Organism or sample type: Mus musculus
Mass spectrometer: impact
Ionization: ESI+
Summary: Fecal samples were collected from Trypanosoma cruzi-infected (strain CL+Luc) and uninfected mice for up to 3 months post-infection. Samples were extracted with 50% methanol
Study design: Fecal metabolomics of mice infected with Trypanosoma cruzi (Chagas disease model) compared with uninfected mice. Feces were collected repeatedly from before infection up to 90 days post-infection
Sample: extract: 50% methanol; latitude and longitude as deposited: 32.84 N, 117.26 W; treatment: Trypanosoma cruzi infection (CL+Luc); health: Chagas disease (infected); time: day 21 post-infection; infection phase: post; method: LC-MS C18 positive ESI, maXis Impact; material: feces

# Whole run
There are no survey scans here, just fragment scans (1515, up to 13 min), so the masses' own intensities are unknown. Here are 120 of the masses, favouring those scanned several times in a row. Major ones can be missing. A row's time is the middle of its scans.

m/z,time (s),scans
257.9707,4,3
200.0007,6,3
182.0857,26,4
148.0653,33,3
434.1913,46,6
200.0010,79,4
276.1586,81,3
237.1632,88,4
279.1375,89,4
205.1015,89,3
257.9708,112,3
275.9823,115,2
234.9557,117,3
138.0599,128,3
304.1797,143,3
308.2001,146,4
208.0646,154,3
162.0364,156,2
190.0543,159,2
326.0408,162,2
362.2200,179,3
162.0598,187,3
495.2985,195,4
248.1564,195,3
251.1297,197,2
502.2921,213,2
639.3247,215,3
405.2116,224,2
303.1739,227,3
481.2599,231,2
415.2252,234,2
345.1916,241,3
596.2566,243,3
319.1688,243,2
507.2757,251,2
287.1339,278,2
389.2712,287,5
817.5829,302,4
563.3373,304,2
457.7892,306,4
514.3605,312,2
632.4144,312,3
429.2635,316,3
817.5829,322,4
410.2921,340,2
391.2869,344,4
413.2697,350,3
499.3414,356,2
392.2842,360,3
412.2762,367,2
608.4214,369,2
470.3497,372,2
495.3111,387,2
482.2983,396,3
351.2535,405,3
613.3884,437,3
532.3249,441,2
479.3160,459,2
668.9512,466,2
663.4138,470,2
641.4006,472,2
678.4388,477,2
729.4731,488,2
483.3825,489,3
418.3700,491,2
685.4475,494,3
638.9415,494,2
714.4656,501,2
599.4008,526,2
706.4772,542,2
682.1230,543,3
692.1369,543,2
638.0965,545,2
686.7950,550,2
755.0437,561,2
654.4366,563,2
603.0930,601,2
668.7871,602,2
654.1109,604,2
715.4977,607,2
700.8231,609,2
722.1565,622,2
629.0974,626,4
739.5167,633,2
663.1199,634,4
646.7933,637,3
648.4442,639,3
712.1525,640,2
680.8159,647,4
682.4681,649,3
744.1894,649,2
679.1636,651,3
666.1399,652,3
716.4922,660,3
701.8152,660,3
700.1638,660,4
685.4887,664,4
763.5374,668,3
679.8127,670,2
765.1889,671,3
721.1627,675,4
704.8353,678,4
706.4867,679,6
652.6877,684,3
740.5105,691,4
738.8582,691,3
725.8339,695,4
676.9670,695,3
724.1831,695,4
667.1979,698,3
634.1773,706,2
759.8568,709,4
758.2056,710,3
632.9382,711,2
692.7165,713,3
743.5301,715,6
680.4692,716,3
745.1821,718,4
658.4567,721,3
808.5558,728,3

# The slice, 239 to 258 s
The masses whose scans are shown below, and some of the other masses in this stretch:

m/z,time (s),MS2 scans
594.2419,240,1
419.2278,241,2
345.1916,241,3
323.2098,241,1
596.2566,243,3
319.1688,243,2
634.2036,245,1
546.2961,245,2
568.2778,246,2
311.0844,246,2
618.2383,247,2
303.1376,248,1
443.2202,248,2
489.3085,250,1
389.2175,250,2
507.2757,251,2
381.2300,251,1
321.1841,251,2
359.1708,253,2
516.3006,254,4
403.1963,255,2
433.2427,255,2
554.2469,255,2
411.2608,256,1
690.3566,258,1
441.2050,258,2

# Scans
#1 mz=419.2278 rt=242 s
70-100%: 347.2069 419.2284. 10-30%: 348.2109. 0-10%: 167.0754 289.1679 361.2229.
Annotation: Likely formula C18H36O9 ([M+Na]+, ion C18H36NaO9+). Class: Carboxylic acids and derivatives.
Possible structures for C18H36O9 [M+Na]+ (probability): CCCOCCOCCOCCOCCOCCOCCOCCC(=O)O (0.06) | O=C(O)CCOCCCOCCCOCCCOCCCOCC(O)CO (in silico) (0.04) | CC(C)OCCOCCOCCOCCOCCOCCOCCC(=O)O (0.04) | COCCOCCOCCOCCOCCCOCCCOCCC(=O)O (in silico) (0.03) | other (0.83)

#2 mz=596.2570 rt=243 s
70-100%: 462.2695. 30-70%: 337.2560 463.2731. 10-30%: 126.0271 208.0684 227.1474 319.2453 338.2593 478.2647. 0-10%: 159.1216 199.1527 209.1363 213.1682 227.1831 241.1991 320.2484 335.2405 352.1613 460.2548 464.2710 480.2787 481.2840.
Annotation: [M+H]+ of C26H45NO10S2; a weak lead is 3-Sulfocholyltaurine, CC(CCC(=O)NCCS(=O)(=O)O)C1CCC2C3C(O)CC4CC(OS(=O)(=O)O)CCC4(C)C3CC(O)C12C or something close to it.
Peak assignments: 478.2647 C22H40NO10+ | 464.2710 C22H42NO7S+ | 462.2695 C22H40NO9+ | 227.1831 C14H27S+ | 227.1474 C13H23OS+ | 213.1682 C13H25S+ | 209.1363 C13H21S+ | 199.1527 C12H23S+ | 159.1216 C9H19S+
Possible structures for C26H45NO10S2 [M+H]+ (probability): 3-Sulfocholyltaurine, CC(CCC(=O)NCCS(=O)(=O)O)C1CCC2C3C(O)CC4CC(OS(=O)(=O)O)CCC4(C)C3CC(O)C12C (0.40) | CC(CCC(=O)NCCS(=O)(=O)O)C1CCC2C3C(OS(=O)(=O)O)CC4CC(O)CCC4(C)C3CC(O)C12C (0.13) | CC(CCC(=O)NCCS(=O)(=O)O)C1CCC2C3C(OS(=O)(=O)O)C(O)C4CC(O)CCC4(C)C3CCC12C (0.06) | other (0.41)

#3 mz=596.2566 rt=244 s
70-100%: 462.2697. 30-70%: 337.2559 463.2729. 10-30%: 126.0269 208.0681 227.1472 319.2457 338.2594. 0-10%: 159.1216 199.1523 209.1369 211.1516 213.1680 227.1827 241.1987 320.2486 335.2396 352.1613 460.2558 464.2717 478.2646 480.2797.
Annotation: [M+H]+ of C26H45NO10S2; a weak lead is 3-Sulfocholyltaurine, CC(CCC(=O)NCCS(=O)(=O)O)C1CCC2C3C(O)CC4CC(OS(=O)(=O)O)CCC4(C)C3CC(O)C12C or something close to it. Class: Steroids and steroid derivatives.
Peak assignments: 478.2646 C22H40NO10+ | 462.2697 C22H40NO9+ | 335.2396 C24H31O+ | 241.1987 C15H29S+ | 227.1827 C14H27S+ | 227.1472 C13H23OS+ | 213.1680 C13H25S+ | 209.1369 C13H21S+ | 199.1523 C12H23S+ | 159.1216 C9H19S+
Possible structures for C26H45NO10S2 [M+H]+ (probability): 3-Sulfocholyltaurine, CC(CCC(=O)NCCS(=O)(=O)O)C1CCC2C3C(O)CC4CC(OS(=O)(=O)O)CCC4(C)C3CC(O)C12C (0.40) | CC(CCC(=O)NCCS(=O)(=O)O)C1CCC2C3C(OS(=O)(=O)O)CC4CC(O)CCC4(C)C3CC(O)C12C (0.13) | CC(CCC(=O)NCCS(=O)(=O)O)C1CCC2C3C(OS(=O)(=O)O)C(O)C4CC(O)CCC4(C)C3CCC12C (0.06) | other (0.41)

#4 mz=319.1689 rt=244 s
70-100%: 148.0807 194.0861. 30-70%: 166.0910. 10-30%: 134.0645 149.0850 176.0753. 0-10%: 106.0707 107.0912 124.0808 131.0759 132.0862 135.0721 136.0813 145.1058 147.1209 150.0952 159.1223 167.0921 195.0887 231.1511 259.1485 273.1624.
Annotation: Ion formula C17H23N2O4+; adduct and structure open. A better scan would help confirm this. Some main peaks are unassigned, so the spectrum may be mixed.

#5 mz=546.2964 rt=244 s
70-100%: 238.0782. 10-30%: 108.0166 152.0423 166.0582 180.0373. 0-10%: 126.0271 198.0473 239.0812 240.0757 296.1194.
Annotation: Ion formula C27H40N5O7+; adduct and structure open. A better scan would help confirm this.
Peak assignments: 238.0782 C5H12N5O6+

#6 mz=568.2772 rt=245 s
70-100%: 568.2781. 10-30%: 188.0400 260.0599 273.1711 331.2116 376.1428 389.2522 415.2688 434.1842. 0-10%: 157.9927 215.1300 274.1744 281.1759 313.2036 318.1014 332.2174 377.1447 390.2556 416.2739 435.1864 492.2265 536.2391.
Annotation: Likely formula C27H39N5O7 ([M+Na]+, ion C27H39N5NaO7+). Class: Polypeptides. This ion alone may not settle the call.
Peak assignments: 568.2781 precursor | 318.1014 C17H15N2NaO3+•

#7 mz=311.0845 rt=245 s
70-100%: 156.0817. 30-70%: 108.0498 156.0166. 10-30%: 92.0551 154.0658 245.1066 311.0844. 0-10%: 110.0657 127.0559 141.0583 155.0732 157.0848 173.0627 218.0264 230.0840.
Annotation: [M+H]+ of C12H14N4O4S, probably Sulfadimethoxine, COc1cc(NS(=O)(=O)c2ccc(N)cc2)nc(OC)n1.
Peak assignments: 311.0844 precursor | 156.0817 C11H10N+ | 156.0166 C5H4N2O4+• | 127.0559 C10H7+
Possible structures for C12H14N4O4S [M+H]+ (probability): Sulfadimethoxine, COc1cc(NS(=O)(=O)c2ccc(N)cc2)nc(OC)n1 (0.77) | sulphamoprine, COc1cc(OC)nc(NS(=O)(=O)c2ccc(N)cc2)n1 (0.09) | Sulfadoxine, COc1ncnc(NS(=O)(=O)c2ccc(N)cc2)c1OC (0.05) | other (0.09)

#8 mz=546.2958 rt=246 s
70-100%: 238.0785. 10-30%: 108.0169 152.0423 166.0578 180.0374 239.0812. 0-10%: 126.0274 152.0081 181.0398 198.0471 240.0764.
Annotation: Appears at about the same time as scan 6, and the two masses fit one molecule, C27H39N5O7, as [M+Na]+ there and [M+H]+ here. The ion is then C27H40N5O7+.
Peak assignments: 238.0785 C5H12N5O6+

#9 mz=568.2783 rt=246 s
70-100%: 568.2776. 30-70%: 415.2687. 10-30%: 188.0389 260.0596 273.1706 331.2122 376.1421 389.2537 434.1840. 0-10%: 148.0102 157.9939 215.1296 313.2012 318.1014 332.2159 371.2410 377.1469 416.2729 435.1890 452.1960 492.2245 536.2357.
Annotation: Tentative composition C27H39N5NaO7+. This ion alone may not settle the call.
Peak assignments: 568.2776 precursor | 415.2687 C21H36N4NaO3+ | 318.1014 C17H15N2NaO3+•

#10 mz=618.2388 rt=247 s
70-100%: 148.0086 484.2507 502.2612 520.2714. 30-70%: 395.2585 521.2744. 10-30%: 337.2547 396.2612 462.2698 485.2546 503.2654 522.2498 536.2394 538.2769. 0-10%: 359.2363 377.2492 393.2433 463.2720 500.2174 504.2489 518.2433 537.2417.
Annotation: Elutes with scan 2, and together they fit one molecule, C26H45NO10S2, as [M+H]+ there and [M+Na]+ here. [M+Na]+ of C26H45NO10S2; a weak lead is 3-Sulfocholyltaurine, CC(CCC(=O)NCCS(=O)(=O)O)C1CCC2C3C(O)CC4CC(OS(=O)(=O)O)CCC4(C)C3CC(O)C12C or something close to it.
Peak assignments: 538.2769 C26H43NaO10+• | 536.2394 C24H42NO8S2+ | 520.2714 C26H43NNaO6S+
Possible structures for C26H45NO10S2 [M+Na]+ (probability): 3-Sulfocholyltaurine, CC(CCC(=O)NCCS(=O)(=O)O)C1CCC2C3C(O)CC4CC(OS(=O)(=O)O)CCC4(C)C3CC(O)C12C (0.13) | CC(CCC(=O)NCCS(=O)(=O)O)C1CCC2C3C(OS(=O)(=O)O)CC4CC(O)CCC4(C)C3CC(O)C12C (0.09) | CC(CCC(=O)NCCS(=O)(=O)O)C1CCC2C3C(OS(=O)(=O)O)C(O)C4CC(O)CCC4(C)C3CCC12C (0.07) | other (0.71)

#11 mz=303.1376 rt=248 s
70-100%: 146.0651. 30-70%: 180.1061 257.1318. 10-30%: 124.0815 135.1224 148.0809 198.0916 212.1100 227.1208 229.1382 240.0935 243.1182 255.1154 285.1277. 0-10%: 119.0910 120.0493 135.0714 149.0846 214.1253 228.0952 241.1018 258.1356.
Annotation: Ion formula C16H19N2O4+; adduct and structure open. A better scan would help confirm this. Some main peaks are unassigned, so the spectrum may be mixed.

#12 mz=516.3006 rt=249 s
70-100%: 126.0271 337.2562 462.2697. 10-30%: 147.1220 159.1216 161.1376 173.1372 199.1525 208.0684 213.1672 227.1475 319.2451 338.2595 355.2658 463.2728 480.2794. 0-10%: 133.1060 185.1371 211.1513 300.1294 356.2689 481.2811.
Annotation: Ion formula C26H46NO7S+; adduct and structure open.
Peak assignments: 480.2794 C26H42NO5S+ | 462.2697 C26H40NO4S+ | 355.2658 C24H35O2+ | 319.2451 C24H31+ | 300.1294 C14H22NO4S+ | 227.1475 C13H23OS+ | 213.1672 C13H25S+ | 199.1525 C12H23S+ | 185.1371 C11H21S+ | 173.1372 C10H21S+ | 161.1376 C9H21S+ | 159.1216 C9H19S+ | 147.1220 C8H19S+ | 133.1060 C7H17S+

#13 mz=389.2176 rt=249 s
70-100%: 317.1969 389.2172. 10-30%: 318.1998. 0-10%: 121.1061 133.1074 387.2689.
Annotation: Likely formula C17H34O8 ([M+Na]+, ion C17H34NaO8+). A better scan would help confirm this.
Possible structures for C17H34O8 [M+Na]+ (probability): CCCCOCCOCCOCCOCCOCCOCCC(=O)O (0.23) | other (0.77)

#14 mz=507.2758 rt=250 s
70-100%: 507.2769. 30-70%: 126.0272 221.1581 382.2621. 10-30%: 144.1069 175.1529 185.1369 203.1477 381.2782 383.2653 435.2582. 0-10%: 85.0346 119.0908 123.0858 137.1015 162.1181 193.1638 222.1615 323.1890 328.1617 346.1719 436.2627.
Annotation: Tentative composition C23H43N2O8S+.
Peak assignments: 507.2769 precursor | 346.1719 C16H28NO5S+ | 328.1617 C16H26NO4S+ | 221.1581 C11H25O2S+ | 203.1477 C11H23OS+ | 185.1369 C11H21S+

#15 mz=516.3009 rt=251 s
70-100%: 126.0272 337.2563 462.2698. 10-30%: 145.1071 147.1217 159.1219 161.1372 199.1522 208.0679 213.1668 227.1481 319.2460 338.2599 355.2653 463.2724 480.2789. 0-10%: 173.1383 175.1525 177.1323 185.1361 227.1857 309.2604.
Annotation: Ion formula C26H46NO7S+; adduct and structure open. Class: Steroids and steroid derivatives.
Peak assignments: 480.2789 C26H42NO5S+ | 462.2698 C26H40NO4S+ | 355.2653 C24H35O2+ | 309.2604 C23H33+ | 227.1857 C14H27S+ | 227.1481 C13H23OS+ | 199.1522 C12H23S+ | 185.1361 C11H21S+ | 177.1323 C9H21OS+ | 161.1372 C9H21S+ | 159.1219 C9H19S+ | 147.1217 C8H19S+

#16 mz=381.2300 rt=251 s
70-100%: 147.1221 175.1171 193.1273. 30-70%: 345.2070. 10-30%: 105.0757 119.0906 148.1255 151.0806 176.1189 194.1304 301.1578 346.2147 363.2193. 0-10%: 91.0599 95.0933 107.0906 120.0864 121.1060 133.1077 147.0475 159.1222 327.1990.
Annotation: Losses from the precursor: H2O to 363.2193, 2 H2O to 345.2070. Formula: undetermined. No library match.

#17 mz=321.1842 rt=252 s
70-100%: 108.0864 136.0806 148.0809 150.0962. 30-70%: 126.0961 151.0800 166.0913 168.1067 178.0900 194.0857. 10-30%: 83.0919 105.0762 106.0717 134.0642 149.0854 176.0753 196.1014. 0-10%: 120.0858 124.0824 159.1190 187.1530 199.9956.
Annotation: Tentative composition C17H25N2O4+. This spectrum alone may not be enough to confirm it. Some main peaks are unassigned, so the spectrum may be mixed.

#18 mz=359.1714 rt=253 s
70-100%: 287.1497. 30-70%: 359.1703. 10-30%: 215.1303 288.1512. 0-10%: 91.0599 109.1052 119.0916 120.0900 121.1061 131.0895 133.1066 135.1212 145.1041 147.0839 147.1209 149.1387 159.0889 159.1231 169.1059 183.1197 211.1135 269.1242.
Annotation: Tentative composition C17H27O8+. This spectrum alone may not be enough to confirm it.
Peak assignments: 359.1703 precursor | 287.1497 C14H23O6+ | 215.1303 C11H19O4+

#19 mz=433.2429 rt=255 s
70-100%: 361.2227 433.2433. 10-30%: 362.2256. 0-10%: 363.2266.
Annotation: Likely formula C19H38O9 ([M+Na]+, ion C19H38NaO9+). Class: Carboxylic acids and derivatives.
Possible structures for C19H38O9 [M+Na]+ (probability): CCCCOCCOCCOCCOCCOCCOCCOCCC(=O)O (0.23) | other (0.77)

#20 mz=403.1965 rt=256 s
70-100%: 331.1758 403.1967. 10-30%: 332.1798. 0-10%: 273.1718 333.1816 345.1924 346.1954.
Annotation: Likely formula C17H32O9 ([M+Na]+, ion C17H32NaO9+).
Peak assignments: 273.1718 C14H25O5+
Possible structures for C17H32O9 [M+Na]+ (probability): C=CCOCCOCCOCCOCCOCCOCCOCC(=O)O (0.21) | C=COCCOCCOCCOCCOCCOCCOCCC(=O)O (0.13) | C=CC(=O)OCCOCCOCCOCCOCCOCCOCCO (0.04) | other (0.62)

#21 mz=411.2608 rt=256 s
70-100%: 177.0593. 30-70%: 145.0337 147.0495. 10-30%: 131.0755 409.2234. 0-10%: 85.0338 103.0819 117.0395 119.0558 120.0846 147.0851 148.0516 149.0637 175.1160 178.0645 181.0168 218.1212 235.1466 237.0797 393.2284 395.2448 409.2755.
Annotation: Comes out with scan 19, and the two masses fit one molecule, C19H38O9, as [M+Na]+ there and [M+H]+ here. That would make the ion C19H39O9+.

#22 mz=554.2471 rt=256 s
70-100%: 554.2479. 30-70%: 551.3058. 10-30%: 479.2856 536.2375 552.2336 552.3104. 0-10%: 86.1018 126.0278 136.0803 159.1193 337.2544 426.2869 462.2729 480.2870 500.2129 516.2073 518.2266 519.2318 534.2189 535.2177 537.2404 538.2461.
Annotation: Losses from the precursor: H2O to 536.2375, 2 H2O to 518.2266. Formula: undetermined. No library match.

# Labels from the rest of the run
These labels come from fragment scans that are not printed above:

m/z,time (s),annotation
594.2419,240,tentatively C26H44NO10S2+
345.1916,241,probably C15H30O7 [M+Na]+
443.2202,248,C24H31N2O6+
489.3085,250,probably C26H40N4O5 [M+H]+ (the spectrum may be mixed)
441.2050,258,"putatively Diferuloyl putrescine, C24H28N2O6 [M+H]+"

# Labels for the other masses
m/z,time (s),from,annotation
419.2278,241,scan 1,probably C18H36O9 [M+Na]+
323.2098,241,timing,probably [M+H]+ of the molecule that gives 345.1916 (C15H30O7)
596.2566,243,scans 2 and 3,"tentatively 3-Sulfocholyltaurine or an isomer, C26H45NO10S2 [M+H]+"
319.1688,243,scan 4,probably C17H23N2O4+ (the spectrum may be mixed)
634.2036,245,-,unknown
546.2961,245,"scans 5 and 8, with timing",probably [M+H]+ of the molecule that gives 568.2778 (C27H39N5O7)
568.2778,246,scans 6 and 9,probably C27H39N5O7 [M+Na]+
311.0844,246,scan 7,"likely Sulfadimethoxine, C12H14N4O4S [M+H]+, often an added standard"
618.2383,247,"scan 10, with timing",probably [M+Na]+ of the molecule that gives 596.2566 (tentatively 3-Sulfocholyltaurine or an isomer)
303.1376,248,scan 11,probably C16H19N2O4+ (the spectrum may be mixed)
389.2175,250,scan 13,probably C17H34O8 [M+Na]+
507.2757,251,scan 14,tentatively C23H43N2O8S+
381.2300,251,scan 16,unknown
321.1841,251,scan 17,tentatively C17H25N2O4+ (the spectrum may be mixed)
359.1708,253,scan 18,tentatively C17H27O8+
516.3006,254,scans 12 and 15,C26H46NO7S+
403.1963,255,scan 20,probably C17H32O9 [M+Na]+
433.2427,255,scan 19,probably C19H38O9 [M+Na]+
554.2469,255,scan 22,unknown
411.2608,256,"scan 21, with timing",probably [M+H]+ of the molecule that gives 433.2427 (C19H38O9)
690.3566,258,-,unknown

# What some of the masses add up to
- At 241 s, 2 masses probably come from one molecule, C15H30O7: 345.1916 [M+Na]+ and 323.2098 [M+H]+.
- At 243 s, 2 masses probably come from one molecule, tentatively 3-Sulfocholyltaurine or an isomer (C26H45NO10S2): 596.2566 [M+H]+ and 618.2383 [M+Na]+.
- At 246 s, 2 masses probably come from one molecule, C27H39N5O7: 568.2778 [M+Na]+ and 546.2961 [M+H]+.
- At 255 s, 2 masses probably come from one molecule, C19H38O9: 433.2427 [M+Na]+ and 411.2608 [M+H]+.